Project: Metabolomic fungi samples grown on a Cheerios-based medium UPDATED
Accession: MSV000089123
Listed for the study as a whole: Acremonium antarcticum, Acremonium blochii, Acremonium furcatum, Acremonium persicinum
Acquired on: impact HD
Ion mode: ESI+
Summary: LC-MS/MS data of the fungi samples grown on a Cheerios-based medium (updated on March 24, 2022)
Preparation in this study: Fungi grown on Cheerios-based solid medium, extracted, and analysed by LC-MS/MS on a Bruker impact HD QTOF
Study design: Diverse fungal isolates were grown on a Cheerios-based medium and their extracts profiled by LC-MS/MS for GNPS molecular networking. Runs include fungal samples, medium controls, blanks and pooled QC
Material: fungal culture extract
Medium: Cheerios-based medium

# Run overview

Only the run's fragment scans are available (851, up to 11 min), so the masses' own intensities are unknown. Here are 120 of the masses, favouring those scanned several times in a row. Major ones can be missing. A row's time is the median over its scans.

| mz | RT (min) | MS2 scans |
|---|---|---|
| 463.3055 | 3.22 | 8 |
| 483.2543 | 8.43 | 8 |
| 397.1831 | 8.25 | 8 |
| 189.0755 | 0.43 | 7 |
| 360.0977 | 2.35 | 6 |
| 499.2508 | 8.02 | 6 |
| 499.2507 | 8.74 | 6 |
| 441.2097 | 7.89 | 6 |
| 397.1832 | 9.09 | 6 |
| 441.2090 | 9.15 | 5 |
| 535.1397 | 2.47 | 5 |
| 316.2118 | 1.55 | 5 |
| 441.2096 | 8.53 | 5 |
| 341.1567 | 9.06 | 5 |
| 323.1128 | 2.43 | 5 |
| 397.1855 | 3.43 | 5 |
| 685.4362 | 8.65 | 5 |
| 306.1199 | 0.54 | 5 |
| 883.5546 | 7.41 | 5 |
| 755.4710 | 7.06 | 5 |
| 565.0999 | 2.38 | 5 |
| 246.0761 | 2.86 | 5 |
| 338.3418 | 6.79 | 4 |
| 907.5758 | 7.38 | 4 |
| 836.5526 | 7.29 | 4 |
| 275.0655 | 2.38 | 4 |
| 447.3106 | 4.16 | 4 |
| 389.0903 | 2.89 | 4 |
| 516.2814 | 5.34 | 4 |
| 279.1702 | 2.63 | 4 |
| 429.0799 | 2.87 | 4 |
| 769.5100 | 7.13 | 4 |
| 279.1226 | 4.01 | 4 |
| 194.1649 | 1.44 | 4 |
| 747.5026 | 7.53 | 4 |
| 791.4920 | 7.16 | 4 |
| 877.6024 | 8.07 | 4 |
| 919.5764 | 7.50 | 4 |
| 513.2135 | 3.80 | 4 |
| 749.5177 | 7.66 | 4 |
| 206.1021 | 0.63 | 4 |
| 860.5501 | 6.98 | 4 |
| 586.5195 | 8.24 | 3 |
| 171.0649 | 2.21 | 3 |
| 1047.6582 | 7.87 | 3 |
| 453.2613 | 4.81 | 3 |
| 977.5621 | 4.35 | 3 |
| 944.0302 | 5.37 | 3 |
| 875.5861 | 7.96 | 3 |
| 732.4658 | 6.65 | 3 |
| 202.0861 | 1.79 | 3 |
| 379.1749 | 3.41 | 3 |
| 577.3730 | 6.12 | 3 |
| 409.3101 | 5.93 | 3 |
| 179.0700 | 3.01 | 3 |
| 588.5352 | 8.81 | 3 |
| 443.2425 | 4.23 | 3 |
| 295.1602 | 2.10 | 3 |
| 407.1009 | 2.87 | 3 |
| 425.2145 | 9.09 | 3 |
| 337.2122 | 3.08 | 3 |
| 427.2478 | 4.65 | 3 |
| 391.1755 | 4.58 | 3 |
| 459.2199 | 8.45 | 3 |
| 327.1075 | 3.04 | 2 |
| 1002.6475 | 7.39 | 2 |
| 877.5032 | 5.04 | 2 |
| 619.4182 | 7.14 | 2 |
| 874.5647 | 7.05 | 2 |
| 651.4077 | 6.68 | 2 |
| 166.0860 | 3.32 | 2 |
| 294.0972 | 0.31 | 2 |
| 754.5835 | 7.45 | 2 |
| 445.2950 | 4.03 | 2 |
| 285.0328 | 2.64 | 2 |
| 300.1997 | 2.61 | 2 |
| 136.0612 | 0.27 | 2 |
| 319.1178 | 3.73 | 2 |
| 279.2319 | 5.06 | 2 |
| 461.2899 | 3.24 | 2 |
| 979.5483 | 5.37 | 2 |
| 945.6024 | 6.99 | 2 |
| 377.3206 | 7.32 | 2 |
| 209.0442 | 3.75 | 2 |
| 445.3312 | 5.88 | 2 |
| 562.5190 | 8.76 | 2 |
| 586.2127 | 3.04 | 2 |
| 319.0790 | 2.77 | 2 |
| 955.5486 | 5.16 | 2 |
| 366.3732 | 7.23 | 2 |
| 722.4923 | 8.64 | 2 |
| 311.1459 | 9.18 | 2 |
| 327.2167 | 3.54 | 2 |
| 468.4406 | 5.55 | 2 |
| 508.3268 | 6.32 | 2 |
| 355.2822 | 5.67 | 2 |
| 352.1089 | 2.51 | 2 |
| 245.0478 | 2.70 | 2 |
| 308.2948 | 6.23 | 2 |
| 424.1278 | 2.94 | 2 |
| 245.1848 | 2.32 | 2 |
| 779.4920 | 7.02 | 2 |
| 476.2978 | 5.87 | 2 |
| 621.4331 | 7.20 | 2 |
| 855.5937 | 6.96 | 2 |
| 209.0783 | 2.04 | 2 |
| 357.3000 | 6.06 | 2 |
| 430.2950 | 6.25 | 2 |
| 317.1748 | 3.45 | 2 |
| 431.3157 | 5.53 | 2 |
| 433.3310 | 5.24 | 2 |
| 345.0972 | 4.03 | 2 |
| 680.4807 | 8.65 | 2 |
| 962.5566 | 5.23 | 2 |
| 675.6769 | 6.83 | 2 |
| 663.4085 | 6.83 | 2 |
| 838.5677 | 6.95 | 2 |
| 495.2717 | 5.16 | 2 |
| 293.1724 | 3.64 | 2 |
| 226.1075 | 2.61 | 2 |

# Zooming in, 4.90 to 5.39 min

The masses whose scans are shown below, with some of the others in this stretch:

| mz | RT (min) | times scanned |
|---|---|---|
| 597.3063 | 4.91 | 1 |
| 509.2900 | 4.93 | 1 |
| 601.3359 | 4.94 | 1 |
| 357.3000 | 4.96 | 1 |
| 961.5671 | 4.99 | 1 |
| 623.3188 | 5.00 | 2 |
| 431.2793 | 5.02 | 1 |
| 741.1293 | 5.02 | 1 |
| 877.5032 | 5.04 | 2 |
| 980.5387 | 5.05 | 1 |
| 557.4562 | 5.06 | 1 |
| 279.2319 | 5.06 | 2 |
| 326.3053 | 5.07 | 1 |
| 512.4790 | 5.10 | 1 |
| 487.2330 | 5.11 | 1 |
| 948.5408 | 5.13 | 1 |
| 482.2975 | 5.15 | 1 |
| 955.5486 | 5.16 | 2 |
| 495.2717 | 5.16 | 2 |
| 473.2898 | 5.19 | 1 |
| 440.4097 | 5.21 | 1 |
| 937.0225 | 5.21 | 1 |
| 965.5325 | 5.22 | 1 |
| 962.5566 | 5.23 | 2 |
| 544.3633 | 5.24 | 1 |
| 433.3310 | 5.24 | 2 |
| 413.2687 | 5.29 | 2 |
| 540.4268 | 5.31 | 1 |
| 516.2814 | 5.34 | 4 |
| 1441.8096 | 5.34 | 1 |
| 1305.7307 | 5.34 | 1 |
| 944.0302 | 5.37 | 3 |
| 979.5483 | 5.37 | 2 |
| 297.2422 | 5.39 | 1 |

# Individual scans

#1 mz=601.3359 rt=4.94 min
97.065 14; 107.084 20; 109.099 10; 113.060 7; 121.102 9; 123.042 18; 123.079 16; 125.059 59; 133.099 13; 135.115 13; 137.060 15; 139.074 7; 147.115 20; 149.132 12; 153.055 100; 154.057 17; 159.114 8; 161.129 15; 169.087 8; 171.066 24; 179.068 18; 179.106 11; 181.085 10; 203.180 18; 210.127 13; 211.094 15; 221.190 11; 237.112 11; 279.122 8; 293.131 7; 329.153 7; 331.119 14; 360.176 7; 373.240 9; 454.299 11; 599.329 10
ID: Fragments with one fitting formula: 153.055 C8H9O3+, 149.132 C11H17+, 113.060 C6H9O2+, 97.065 C6H9O+.

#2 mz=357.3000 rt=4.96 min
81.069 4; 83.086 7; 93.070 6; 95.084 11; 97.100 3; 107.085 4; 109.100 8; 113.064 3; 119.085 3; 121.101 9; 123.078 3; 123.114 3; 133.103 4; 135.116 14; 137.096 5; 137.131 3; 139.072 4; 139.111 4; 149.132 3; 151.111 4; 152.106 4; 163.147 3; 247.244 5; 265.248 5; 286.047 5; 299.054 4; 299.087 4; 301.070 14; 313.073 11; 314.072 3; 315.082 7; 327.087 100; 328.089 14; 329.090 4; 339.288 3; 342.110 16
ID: Composition C21H41O4+; not identified further. Much of the strong signal is not assigned to this ion.

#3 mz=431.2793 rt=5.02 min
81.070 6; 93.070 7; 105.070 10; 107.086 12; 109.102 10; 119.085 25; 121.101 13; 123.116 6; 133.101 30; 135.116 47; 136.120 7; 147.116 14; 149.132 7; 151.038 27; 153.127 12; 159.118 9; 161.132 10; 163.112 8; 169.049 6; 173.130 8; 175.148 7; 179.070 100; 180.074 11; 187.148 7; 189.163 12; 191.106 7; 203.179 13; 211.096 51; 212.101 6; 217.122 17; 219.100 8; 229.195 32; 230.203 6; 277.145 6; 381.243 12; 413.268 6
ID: Composition C26H39O5+; not identified further. (p = 0.94)

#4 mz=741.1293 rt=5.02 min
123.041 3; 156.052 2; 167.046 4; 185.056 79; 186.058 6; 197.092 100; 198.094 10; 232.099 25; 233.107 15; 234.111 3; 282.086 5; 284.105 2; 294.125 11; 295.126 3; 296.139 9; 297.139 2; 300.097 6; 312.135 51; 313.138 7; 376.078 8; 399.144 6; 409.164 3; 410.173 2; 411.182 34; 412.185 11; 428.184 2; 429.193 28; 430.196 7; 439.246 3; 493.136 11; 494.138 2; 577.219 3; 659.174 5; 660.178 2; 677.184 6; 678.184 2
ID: Preussiadin A 130040, C32H32N6O7S4, [M+H]+, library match (level 2). SMILES CC(C)C12C(=O)N3C4Nc5ccccc5C4(C45c6ccccc6NC4N4C(=O)C6(CO)N(C)C(=O)C4(C5O)S6=S)C(O)C3(C(=O)N1C)S2=S The isomer Leptosin C (CC(C)C12SSC3(C(=O)N1C)C(O)C1(C45c6ccccc6NC4N4C(=O)C6(CO)SSC4(C(=O)N6C)C5O)c4ccccc4NC1N3C2=O) fits about as well. Compound class: Indoles and derivatives.

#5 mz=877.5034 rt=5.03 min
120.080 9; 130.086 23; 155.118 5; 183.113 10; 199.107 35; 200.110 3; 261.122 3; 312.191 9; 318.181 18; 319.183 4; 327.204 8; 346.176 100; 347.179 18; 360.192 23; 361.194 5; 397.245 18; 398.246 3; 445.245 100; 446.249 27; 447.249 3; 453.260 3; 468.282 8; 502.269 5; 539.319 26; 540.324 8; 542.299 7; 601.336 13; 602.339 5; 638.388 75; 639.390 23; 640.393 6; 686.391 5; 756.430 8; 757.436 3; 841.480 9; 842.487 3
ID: Fragments with one fitting formula: 130.086 C6H12NO2+, 120.080 C8H10N+.

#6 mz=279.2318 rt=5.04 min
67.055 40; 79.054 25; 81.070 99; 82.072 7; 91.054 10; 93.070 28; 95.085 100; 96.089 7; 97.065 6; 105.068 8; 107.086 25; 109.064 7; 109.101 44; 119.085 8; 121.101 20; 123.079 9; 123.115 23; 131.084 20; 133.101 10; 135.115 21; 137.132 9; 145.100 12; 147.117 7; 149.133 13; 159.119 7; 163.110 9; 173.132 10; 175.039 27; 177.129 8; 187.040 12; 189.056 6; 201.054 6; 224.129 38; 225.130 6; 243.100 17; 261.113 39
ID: Assigned product ions: 109.101 C8H13+, 107.086 C8H11+, 95.085 C7H11+, 93.070 C7H9+, 81.070 C6H9+, 67.055 C5H7+. Composition C18H31O2+; not identified further. (p = 1.00) Likely class: Fatty Acyls.

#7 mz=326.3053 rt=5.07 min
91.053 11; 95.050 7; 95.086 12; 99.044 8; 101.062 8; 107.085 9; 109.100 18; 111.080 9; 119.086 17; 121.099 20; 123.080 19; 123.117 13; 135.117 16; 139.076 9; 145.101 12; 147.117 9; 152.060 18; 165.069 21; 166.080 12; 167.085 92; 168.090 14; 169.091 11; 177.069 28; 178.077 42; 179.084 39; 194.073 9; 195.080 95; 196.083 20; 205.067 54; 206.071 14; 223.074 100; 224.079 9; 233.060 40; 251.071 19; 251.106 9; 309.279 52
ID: Losses from the precursor: NH3 to 309.279. Tentative composition C20H40NO2+. Much of the strong signal is not assigned to this ion.

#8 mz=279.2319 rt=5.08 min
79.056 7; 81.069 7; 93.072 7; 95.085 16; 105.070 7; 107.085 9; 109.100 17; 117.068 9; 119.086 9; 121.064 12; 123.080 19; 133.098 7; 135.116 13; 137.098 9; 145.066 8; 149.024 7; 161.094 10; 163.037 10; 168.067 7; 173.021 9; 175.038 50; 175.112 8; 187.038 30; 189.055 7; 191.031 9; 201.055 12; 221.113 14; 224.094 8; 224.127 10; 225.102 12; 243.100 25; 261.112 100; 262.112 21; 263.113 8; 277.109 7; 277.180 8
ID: Tentative composition C18H31O2+. Much of the strong signal is not assigned to this ion.

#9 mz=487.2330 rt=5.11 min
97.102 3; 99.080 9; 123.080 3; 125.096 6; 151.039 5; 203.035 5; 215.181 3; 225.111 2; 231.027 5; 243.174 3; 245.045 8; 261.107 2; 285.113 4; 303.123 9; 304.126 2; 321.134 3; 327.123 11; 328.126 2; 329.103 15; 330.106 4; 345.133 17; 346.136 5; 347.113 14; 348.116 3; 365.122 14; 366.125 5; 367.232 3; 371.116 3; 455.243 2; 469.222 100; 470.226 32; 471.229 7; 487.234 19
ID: Losses from the precursor: H2O to 469.222. Fragments with one fitting formula: 125.096 C8H13O+.

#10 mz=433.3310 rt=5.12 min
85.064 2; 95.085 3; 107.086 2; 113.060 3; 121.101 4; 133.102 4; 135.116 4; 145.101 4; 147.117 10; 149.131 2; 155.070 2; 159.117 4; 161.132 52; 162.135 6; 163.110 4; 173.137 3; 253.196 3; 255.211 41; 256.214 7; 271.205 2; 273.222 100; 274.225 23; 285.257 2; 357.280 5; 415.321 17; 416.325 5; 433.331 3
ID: [M+H]+ of C27H44O4; a weak lead is Barbourgenin, CC1C2C(CC3C4CCC5CC(O)CCC5(C)C4CCC32C)OC12CCC(CO)CO2 or something close to it. (p = 0.50)

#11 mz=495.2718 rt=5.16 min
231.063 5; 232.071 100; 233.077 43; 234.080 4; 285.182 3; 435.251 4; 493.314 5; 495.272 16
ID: Ion C28H40NaO6+, likely [M+Na]+ of C28H40O6; structure open. (p = 0.96) Likely class: Prenol lipids.

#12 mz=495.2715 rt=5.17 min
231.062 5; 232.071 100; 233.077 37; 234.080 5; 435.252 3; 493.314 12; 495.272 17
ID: Assigned product ions: 233.077 C11H14NaO4+, 231.062 C11H12NaO4+. Ion C28H40NaO6+, likely [M+Na]+ of C28H40O6; structure open. (p = 0.96) Likely class: Prenol lipids.

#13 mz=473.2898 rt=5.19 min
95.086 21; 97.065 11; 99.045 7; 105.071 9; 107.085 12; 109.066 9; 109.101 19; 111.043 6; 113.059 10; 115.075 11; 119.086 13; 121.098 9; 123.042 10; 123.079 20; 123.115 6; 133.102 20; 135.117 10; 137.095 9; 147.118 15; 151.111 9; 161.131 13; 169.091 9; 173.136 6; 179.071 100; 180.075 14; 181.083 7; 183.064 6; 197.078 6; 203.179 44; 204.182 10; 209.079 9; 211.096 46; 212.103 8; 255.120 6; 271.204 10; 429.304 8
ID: Elutes with scan 11, and the two masses fit one molecule, C28H40O6, as [M+Na]+ there and [M+H]+ here. So this ion is probably C28H41O6+.

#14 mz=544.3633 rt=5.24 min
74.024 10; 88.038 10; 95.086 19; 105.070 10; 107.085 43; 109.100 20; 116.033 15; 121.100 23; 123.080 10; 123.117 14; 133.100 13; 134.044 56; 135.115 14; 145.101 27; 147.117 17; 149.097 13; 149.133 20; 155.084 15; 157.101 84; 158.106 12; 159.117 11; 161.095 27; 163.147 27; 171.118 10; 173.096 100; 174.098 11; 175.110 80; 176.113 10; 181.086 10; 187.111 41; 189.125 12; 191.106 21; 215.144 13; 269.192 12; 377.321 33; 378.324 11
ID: Tentative composition C32H50NO6+. (p = 0.59)

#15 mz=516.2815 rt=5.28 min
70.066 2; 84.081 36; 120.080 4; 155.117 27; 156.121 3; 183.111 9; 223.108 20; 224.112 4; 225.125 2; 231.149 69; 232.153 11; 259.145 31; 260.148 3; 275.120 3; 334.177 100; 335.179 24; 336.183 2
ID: Ion C26H38N5O6+, likely [M+H]+ of C26H37N5O6; structure open. (p = 0.90)

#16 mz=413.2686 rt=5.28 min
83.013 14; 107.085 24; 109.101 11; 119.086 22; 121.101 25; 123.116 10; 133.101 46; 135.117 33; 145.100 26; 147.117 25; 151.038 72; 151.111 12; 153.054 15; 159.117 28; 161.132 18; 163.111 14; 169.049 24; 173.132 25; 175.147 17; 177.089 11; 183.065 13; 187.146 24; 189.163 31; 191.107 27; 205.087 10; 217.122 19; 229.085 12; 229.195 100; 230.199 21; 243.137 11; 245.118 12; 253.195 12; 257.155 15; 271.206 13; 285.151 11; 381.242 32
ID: Composition C26H37O4+; not identified further. (p = 0.98)

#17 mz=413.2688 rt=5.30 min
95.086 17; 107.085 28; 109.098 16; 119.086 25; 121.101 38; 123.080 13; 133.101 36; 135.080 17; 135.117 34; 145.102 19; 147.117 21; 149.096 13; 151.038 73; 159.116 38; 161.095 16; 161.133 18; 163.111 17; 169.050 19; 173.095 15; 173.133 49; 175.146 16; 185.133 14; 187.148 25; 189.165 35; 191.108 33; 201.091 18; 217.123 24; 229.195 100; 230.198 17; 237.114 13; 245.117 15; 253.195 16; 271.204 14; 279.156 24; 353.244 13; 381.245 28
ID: Composition C26H37O4+; not identified further. (p = 0.98)

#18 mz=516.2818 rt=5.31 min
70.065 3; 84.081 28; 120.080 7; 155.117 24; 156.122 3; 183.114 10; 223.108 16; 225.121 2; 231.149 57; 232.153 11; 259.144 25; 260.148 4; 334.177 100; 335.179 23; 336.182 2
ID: Ion C26H38N5O6+, likely [M+H]+ of C26H37N5O6; structure open. (p = 0.90)

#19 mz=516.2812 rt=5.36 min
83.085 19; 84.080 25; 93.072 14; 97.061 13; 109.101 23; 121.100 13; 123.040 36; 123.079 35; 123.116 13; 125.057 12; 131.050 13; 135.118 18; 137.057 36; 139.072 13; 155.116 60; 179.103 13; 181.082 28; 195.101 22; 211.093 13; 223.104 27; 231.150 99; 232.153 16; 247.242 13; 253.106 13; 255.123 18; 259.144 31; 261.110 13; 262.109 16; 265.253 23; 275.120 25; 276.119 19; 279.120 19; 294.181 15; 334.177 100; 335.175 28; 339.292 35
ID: Ion C26H38N5O6+, likely [M+H]+ of C26H37N5O6; structure open. A better scan would help confirm this. (p = 0.82)

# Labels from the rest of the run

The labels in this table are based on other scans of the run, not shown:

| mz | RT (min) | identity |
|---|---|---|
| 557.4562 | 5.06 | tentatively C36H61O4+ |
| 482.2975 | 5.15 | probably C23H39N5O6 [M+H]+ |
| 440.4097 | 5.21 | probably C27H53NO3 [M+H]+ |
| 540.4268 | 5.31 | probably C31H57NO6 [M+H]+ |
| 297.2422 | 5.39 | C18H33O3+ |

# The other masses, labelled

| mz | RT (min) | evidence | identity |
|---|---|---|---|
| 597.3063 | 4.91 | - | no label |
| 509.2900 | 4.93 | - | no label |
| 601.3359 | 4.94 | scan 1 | no label |
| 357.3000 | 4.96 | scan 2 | probably C21H41O4+ (the spectrum may be mixed) |
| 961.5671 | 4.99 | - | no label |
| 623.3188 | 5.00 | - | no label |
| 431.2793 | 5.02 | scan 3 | C26H39O5+ |
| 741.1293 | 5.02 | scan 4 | putatively Preussiadin A 130040 or an isomer, C32H32N6O7S4 [M+H]+ |
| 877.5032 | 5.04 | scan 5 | no label |
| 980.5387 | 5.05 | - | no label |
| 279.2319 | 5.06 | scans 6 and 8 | C18H31O2+ |
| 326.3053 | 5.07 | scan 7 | tentatively C20H40NO2+ (the spectrum may be mixed) |
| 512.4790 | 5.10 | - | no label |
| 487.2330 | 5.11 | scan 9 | no label |
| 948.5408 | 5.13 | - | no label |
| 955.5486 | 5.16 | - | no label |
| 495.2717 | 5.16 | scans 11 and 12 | probably C28H40O6 [M+Na]+ |
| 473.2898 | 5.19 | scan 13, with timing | probably [M+H]+ of the molecule that gives 495.2717 (C28H40O6) |
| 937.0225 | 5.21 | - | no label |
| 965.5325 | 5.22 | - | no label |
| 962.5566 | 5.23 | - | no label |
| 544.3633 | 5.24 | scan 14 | tentatively C32H50NO6+ |
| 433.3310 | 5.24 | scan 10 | tentatively Barbourgenin or an isomer, C27H44O4 [M+H]+ |
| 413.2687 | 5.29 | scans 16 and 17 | C26H37O4+ |
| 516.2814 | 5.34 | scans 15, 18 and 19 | probably C26H37N5O6 [M+H]+ |
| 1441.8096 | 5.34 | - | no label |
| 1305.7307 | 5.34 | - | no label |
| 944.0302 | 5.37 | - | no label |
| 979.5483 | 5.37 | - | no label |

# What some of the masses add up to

- At 5.16 min, 2 masses probably come from one molecule, C28H40O6: 495.2717 [M+Na]+ and 473.2898 [M+H]+.